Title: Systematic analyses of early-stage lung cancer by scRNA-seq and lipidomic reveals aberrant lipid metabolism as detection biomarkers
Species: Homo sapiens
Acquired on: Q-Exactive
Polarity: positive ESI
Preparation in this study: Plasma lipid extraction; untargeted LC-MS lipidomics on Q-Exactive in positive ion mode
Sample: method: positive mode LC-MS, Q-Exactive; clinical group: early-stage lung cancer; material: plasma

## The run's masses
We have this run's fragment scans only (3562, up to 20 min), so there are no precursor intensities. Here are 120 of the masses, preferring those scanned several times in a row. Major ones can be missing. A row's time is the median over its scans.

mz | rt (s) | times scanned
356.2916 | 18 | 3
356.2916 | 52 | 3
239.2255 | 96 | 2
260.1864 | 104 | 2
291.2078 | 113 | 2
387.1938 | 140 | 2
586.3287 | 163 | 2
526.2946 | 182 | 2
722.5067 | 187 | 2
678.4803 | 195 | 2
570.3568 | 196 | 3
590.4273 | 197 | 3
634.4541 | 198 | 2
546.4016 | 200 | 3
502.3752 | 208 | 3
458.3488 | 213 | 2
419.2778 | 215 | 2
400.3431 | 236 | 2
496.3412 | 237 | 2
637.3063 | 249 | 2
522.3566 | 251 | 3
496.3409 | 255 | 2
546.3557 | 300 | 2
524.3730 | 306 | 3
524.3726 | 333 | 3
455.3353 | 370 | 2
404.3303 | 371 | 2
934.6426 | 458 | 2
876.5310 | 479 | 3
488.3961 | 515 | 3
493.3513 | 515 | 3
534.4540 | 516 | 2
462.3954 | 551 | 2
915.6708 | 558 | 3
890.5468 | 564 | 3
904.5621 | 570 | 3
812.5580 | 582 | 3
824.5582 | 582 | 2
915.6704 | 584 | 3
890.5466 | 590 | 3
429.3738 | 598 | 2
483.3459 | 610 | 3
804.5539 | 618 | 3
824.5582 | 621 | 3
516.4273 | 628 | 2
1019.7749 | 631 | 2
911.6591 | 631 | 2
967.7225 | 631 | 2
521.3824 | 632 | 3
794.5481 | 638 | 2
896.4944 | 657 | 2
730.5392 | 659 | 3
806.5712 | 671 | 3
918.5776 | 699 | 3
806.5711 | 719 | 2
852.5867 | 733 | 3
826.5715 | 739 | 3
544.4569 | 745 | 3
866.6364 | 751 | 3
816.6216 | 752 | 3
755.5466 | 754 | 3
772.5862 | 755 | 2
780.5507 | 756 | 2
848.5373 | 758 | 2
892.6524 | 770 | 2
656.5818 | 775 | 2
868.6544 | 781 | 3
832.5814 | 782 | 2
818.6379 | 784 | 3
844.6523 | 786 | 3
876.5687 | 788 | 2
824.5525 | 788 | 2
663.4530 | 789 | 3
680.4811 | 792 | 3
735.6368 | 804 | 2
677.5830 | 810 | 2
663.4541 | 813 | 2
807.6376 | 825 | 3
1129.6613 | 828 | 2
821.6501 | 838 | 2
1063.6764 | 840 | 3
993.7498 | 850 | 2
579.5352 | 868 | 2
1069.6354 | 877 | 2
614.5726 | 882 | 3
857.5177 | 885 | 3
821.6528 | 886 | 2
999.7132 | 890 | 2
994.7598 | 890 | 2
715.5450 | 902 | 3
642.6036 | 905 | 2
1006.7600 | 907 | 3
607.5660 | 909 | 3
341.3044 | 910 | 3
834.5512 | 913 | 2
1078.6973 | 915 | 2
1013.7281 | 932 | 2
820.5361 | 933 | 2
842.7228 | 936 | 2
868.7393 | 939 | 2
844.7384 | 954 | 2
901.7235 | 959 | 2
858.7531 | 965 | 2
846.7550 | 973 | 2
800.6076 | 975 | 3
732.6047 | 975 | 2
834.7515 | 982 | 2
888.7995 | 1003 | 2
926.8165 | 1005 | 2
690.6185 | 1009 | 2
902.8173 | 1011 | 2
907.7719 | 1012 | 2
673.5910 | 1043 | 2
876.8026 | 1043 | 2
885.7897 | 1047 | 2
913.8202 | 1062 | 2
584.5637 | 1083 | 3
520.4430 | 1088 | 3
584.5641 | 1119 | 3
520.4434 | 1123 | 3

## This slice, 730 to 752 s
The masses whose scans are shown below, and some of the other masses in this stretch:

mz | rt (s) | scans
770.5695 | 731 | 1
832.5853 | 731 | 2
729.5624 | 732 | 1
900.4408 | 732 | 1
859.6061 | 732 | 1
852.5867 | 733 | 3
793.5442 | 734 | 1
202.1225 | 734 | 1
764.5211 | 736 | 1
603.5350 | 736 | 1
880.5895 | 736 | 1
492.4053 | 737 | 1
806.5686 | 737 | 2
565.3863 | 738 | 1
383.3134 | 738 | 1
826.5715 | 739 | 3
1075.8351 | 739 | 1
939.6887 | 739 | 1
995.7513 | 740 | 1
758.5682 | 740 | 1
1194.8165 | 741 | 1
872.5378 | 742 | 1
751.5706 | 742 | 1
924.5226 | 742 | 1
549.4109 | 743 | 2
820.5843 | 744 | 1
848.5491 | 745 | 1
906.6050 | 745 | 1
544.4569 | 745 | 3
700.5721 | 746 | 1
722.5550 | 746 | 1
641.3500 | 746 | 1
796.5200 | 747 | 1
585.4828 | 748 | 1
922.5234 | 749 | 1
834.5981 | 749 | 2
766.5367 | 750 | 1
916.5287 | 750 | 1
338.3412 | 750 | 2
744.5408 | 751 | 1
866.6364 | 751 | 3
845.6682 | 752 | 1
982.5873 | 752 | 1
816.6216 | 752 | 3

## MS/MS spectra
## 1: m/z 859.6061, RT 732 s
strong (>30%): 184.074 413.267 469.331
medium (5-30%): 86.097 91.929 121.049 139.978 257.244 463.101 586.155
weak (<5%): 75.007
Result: Probably PC 42:8, C50H84NO8P, as [M+H]+. The selected precursor is its M+1 isotope peak. (p = 0.81)

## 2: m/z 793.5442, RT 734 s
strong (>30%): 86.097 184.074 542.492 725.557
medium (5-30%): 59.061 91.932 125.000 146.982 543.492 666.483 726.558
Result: By mass alone: 86.097 C5H12N+, 59.061 C2H7N2+.

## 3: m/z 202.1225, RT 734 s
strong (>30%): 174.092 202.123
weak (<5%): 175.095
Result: Tentatively 6-ethoxy-2,4-dimethylquinoline, CCOc1ccc2nc(C)cc(C)c2c1 (C13H15NO, [M+H]+). (p = 0.66).
Fragment ions:
174.092 C11H12NO+ (loss of C2H4)
202.123 C13H16NO+ (precursor)
Possible structures for C13H15NO [M+H]+ (probability):
6-ethoxy-2,4-dimethylquinoline, CCOc1ccc2nc(C)cc(C)c2c1, p=0.66
something else, p=0.34

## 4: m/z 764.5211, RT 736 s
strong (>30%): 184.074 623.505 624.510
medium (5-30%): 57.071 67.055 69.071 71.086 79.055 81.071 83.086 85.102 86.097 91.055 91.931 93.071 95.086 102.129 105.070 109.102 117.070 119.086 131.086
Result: The ion is C43H75NO8P+. (p = 0.99). Likely class: Glycerophospholipids.
Fragment ions:
57.071 C4H9+
67.055 C5H7+
69.071 C5H9+
71.086 C5H11+
79.055 C6H7+
81.071 C6H9+
83.086 C6H11+
85.102 C6H13+
86.097 C5H12N+
91.055 C7H7+
93.071 C7H9+
95.086 C7H11+
102.129 C6H16N+
105.070 C8H9+
109.102 C8H13+
117.070 C9H9+
119.086 C9H11+
131.086 C10H11+
184.074 C5H15NO4P+

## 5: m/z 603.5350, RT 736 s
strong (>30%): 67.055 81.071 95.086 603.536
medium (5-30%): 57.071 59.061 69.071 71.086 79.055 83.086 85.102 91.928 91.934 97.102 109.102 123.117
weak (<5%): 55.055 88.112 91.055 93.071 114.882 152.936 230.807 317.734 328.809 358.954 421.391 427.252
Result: Best ion formula, uncertain: C39H71O4+.
Fragment ions:
55.055 C4H7+
57.071 C4H9+
67.055 C5H7+
69.071 C5H9+
71.086 C5H11+
79.055 C6H7+
81.071 C6H9+
83.086 C6H11+
85.102 C6H13+
91.055 C7H7+
93.071 C7H9+
95.086 C7H11+
97.102 C7H13+
109.102 C8H13+
123.117 C9H15+
603.536 C39H71O4+ (precursor)

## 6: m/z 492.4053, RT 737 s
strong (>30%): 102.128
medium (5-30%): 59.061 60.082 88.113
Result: Best ion formula, uncertain: C30H54NO4+. (p = 0.65).
Fragment ions:
60.082 C3H10N+
88.113 C5H14N+
102.128 C6H16N+

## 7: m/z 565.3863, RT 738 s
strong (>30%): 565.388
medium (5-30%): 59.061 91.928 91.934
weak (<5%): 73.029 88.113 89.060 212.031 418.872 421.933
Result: The ion is C31H58KO6+. Another ion of the same compound would help confirm this.

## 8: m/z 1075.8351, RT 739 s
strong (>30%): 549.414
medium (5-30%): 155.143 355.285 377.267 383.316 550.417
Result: The ion is C62H116NaO12+. Much of the strong signal is not assigned to this ion.

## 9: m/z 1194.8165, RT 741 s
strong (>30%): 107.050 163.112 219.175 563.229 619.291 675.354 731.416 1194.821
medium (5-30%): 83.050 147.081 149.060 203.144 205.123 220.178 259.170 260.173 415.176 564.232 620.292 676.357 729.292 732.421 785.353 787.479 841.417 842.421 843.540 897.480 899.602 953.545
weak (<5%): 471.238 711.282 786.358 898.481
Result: [M+NH4]+ of C73H108O12, probably Antioxidant 1010, CC(C)(C)c1cc(CCC(=O)OCC(COC(=O)CCc2cc(C(C)(C)C)c(O)c(C(C)(C)C)c2)(COC(=O)CCc2cc(C(C)(C)C)c(O)c(C(C)(C)C)c2)COC(=O)CCc2cc(C(C)(C)C)c(O)c(C(C)(C)C)c2)cc(C(C)(C)C)c1O. (p = 0.83).
Fragment ions:
83.050 C5H7O+
107.050 C7H7O+ hydroxybenzyl
147.081 C10H11O+
149.060 C9H9O2+
163.112 C11H15O+
203.144 C14H19O+
205.123 C13H17O2+
219.175 C15H23O+ (piece *Cc1cc(C(C)(C)C)c(O)c(C(C)(C)C)c1)
259.170 C17H23O2+
415.176 C23H27O7+
471.238 C27H35O7+
675.354 C40H51O9+
729.292 C41H45O12+
731.416 C44H59O9+
785.353 C45H53O12+
787.479 C48H67O9+
841.417 C49H61O12+
843.540 C52H75O9+
897.480 C53H69O12+
899.602 C56H83O9+
953.545 C57H77O12+
1194.821 C73H112NO12+ (precursor)
Possible structures for C73H108O12 [M+NH4]+ (probability):
Antioxidant 1010, CC(C)(C)c1cc(CCC(=O)OCC(COC(=O)CCc2cc(C(C)(C)C)c(O)c(C(C)(C)C)c2)(COC(=O)CCc2cc(C(C)(C)C)c(O)c(C(C)(C)C)c2)COC(=O)CCc2cc(C(C)(C)C)c(O)c(C(C)(C)C)c2)cc(C(C)(C)C)c1O, p=0.83
something else, p=0.17

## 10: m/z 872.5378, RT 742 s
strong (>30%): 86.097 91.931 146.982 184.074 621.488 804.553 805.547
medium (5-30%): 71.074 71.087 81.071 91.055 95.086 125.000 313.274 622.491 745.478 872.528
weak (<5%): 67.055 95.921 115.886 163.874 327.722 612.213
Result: By mass alone: 95.086 C7H11+, 91.055 C7H7+, 86.097 C5H12N+, 81.071 C6H9+, 71.087 C5H11+.

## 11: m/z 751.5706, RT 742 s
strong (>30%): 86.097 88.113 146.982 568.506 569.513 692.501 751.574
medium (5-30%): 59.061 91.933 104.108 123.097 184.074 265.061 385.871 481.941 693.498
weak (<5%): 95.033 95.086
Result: Likely formula C41H81N2O6P ([M+Na]+, ion C41H81N2NaO6P+). (p = 0.78). Likely class: Sphingolipids.
Fragment ions:
59.061 C2H7N2+
86.097 C5H12N+
88.113 C5H14N+
95.086 C7H11+
104.108 C5H14NO+
146.982 C2H5NaO4P+
692.501 C38H72NNaO6P+ (loss of C3H9N)
693.498 C37H71N2NaO6P+ (loss of C4H10)
751.574 C41H81N2NaO6P+ (precursor)

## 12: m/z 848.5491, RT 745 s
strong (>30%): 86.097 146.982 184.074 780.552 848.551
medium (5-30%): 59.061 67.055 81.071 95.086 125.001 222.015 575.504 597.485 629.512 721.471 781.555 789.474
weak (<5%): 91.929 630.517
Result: By mass alone: 95.086 C7H11+, 86.097 C5H12N+, 81.071 C6H9+, 67.055 C5H7+, 59.061 C2H7N2+.

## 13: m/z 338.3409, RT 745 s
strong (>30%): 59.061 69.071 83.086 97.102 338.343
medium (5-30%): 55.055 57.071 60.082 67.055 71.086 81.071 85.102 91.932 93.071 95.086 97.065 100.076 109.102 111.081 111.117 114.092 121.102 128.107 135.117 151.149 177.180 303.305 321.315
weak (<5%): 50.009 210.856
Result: Likely formula C22H43NO ([M+H]+, ion C22H44NO+). (p = 0.81).
Fragment ions:
55.055 C4H7+
57.071 C4H9+
60.082 C3H10N+
67.055 C5H7+
69.071 C5H9+
71.086 C5H11+
81.071 C6H9+
83.086 C6H11+
85.102 C6H13+
93.071 C7H9+
95.086 C7H11+
97.065 C6H9O+
97.102 C7H13+
100.076 C5H10NO+
109.102 C8H13+
111.081 C7H11O+
111.117 C8H15+
114.092 C6H12NO+
121.102 C9H13+
128.107 C7H14NO+
135.117 C10H15+
151.149 C11H19+ (loss of C11H25NO)
303.305 C22H39+ (loss of H2O + NH3)
321.315 C22H41O+ (loss of NH3)
338.343 C22H44NO+ (precursor)

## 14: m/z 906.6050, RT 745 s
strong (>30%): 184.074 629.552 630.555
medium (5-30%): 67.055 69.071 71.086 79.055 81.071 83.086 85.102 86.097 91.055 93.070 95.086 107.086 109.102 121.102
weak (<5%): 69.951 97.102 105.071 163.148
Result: Best ion formula, uncertain: C47H89NO13P+. (p = 0.58).
Fragment ions:
67.055 C5H7+
69.071 C5H9+
71.086 C5H11+
79.055 C6H7+
81.071 C6H9+
83.086 C6H11+
85.102 C6H13+
91.055 C7H7+
93.070 C7H9+
95.086 C7H11+
97.102 C7H13+
105.071 C8H9+
107.086 C8H11+
109.102 C8H13+
121.102 C9H13+
163.148 C12H19+
184.074 C5H15NO4P+
629.552 C41H73O4+

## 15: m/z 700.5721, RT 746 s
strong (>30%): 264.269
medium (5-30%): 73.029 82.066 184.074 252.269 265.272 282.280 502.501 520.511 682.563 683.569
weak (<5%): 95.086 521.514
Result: HexCer 18:1;O2/16:0, C40H77NO8, [M+H]+; hexosylceramide by its class-specific fragments. Double-bond positions are not determined.
Fragment ions:
73.029 C3H5O2+
82.066 C5H8N+
95.086 C7H11+
252.269 C17H34N+
264.269 C18H34N+
282.280 C18H36NO+
502.501 C34H64NO+ (loss of C6H14O7)
520.511 C34H66NO2+ (loss of C6H12O6)
682.563 C40H76NO7+ (loss of H2O)

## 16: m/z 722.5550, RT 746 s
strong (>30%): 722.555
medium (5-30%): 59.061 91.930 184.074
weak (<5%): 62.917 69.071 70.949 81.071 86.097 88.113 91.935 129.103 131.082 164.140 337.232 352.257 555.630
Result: Appears at about the same time as scan 15, and together they fit one molecule, C40H77NO8, as [M+H]+ there and [M+Na]+ here. From this scan alone: By mass alone: 164.140 C6H18N3O2+, 88.113 C5H14N+, 86.097 C5H12N+, 81.071 C6H9+, 69.071 C5H9+, 59.061 C2H7N2+.

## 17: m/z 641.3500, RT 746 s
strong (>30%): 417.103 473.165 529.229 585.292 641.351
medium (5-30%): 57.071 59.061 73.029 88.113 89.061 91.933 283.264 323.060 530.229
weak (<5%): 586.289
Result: Neutral losses: C4H8 to 585.292. By mass alone: 89.061 C4H9O2+, 88.113 C5H14N+, 73.029 C3H5O2+, 59.061 C2H7N2+, 57.071 C4H9+.

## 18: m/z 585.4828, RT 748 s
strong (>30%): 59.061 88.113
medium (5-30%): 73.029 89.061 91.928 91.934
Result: By mass alone: 89.061 C4H9O2+, 88.113 C5H14N+, 73.029 C3H5O2+, 59.061 C2H7N2+. Candidate ion formulas, none certain: C33H65N2O6+ 0.27.

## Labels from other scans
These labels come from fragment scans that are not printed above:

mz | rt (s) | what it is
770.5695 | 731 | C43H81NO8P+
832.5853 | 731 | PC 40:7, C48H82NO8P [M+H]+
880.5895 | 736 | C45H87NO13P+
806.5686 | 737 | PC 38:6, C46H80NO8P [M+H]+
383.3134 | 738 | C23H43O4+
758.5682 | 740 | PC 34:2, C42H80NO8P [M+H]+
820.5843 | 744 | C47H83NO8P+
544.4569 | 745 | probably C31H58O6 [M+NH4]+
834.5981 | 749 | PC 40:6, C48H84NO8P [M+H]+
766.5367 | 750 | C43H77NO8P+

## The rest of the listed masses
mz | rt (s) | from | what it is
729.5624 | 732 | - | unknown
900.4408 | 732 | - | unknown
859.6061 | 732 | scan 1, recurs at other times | perhaps an isotope peak of C50H85NO8P+ (perhaps background, or a peak's tail)
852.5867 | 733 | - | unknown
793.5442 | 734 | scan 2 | unknown
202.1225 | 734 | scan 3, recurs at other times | tentatively 6-ethoxy-2,4-dimethylquinoline, C13H15NO [M+H]+ (perhaps background, or a peak's tail)
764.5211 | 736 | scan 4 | C43H75NO8P+
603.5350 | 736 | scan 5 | tentatively C39H71O4+
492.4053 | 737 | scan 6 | tentatively C30H54NO4+
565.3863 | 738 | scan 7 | probably C31H58KO6+
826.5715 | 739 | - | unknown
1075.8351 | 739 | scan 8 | probably C62H116NaO12+ (the spectrum may be mixed)
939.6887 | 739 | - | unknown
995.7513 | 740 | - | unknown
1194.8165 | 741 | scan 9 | likely Antioxidant 1010, C73H108O12 [M+NH4]+, usually a lab contaminant
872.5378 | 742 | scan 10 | unknown
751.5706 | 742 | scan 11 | probably C41H81N2O6P [M+Na]+
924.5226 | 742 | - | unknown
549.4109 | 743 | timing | probably [M+Na]+ of the molecule that gives 544.4569 (C31H58O6)
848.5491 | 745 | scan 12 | unknown
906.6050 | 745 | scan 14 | tentatively C47H89NO13P+
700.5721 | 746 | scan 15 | HexCer 18:1;O2/16:0, C40H77NO8 [M+H]+
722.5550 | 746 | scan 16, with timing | probably [M+Na]+ of the molecule that gives 700.5721 (HexCer 18:1;O2/16:0)
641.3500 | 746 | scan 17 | unknown
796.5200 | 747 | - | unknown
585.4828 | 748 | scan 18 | unknown
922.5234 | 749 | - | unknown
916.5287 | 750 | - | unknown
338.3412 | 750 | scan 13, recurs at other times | probably C22H43NO [M+H]+ (perhaps background, or a peak's tail)
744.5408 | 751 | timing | probably [M+2Na-H]+ of the molecule that gives 700.5721 (HexCer 18:1;O2/16:0)
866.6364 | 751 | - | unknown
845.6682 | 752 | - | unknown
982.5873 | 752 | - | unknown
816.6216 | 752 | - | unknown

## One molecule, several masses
- At 745 s, 2 masses probably come from one molecule, C31H58O6: 544.4569 [M+NH4]+ and 549.4109 [M+Na]+.
- At 746 s, 3 masses probably come from one molecule, HexCer 18:1;O2/16:0 (C40H77NO8): 700.5721 [M+H]+, 722.5550 [M+Na]+ and 744.5408 [M+2Na-H]+.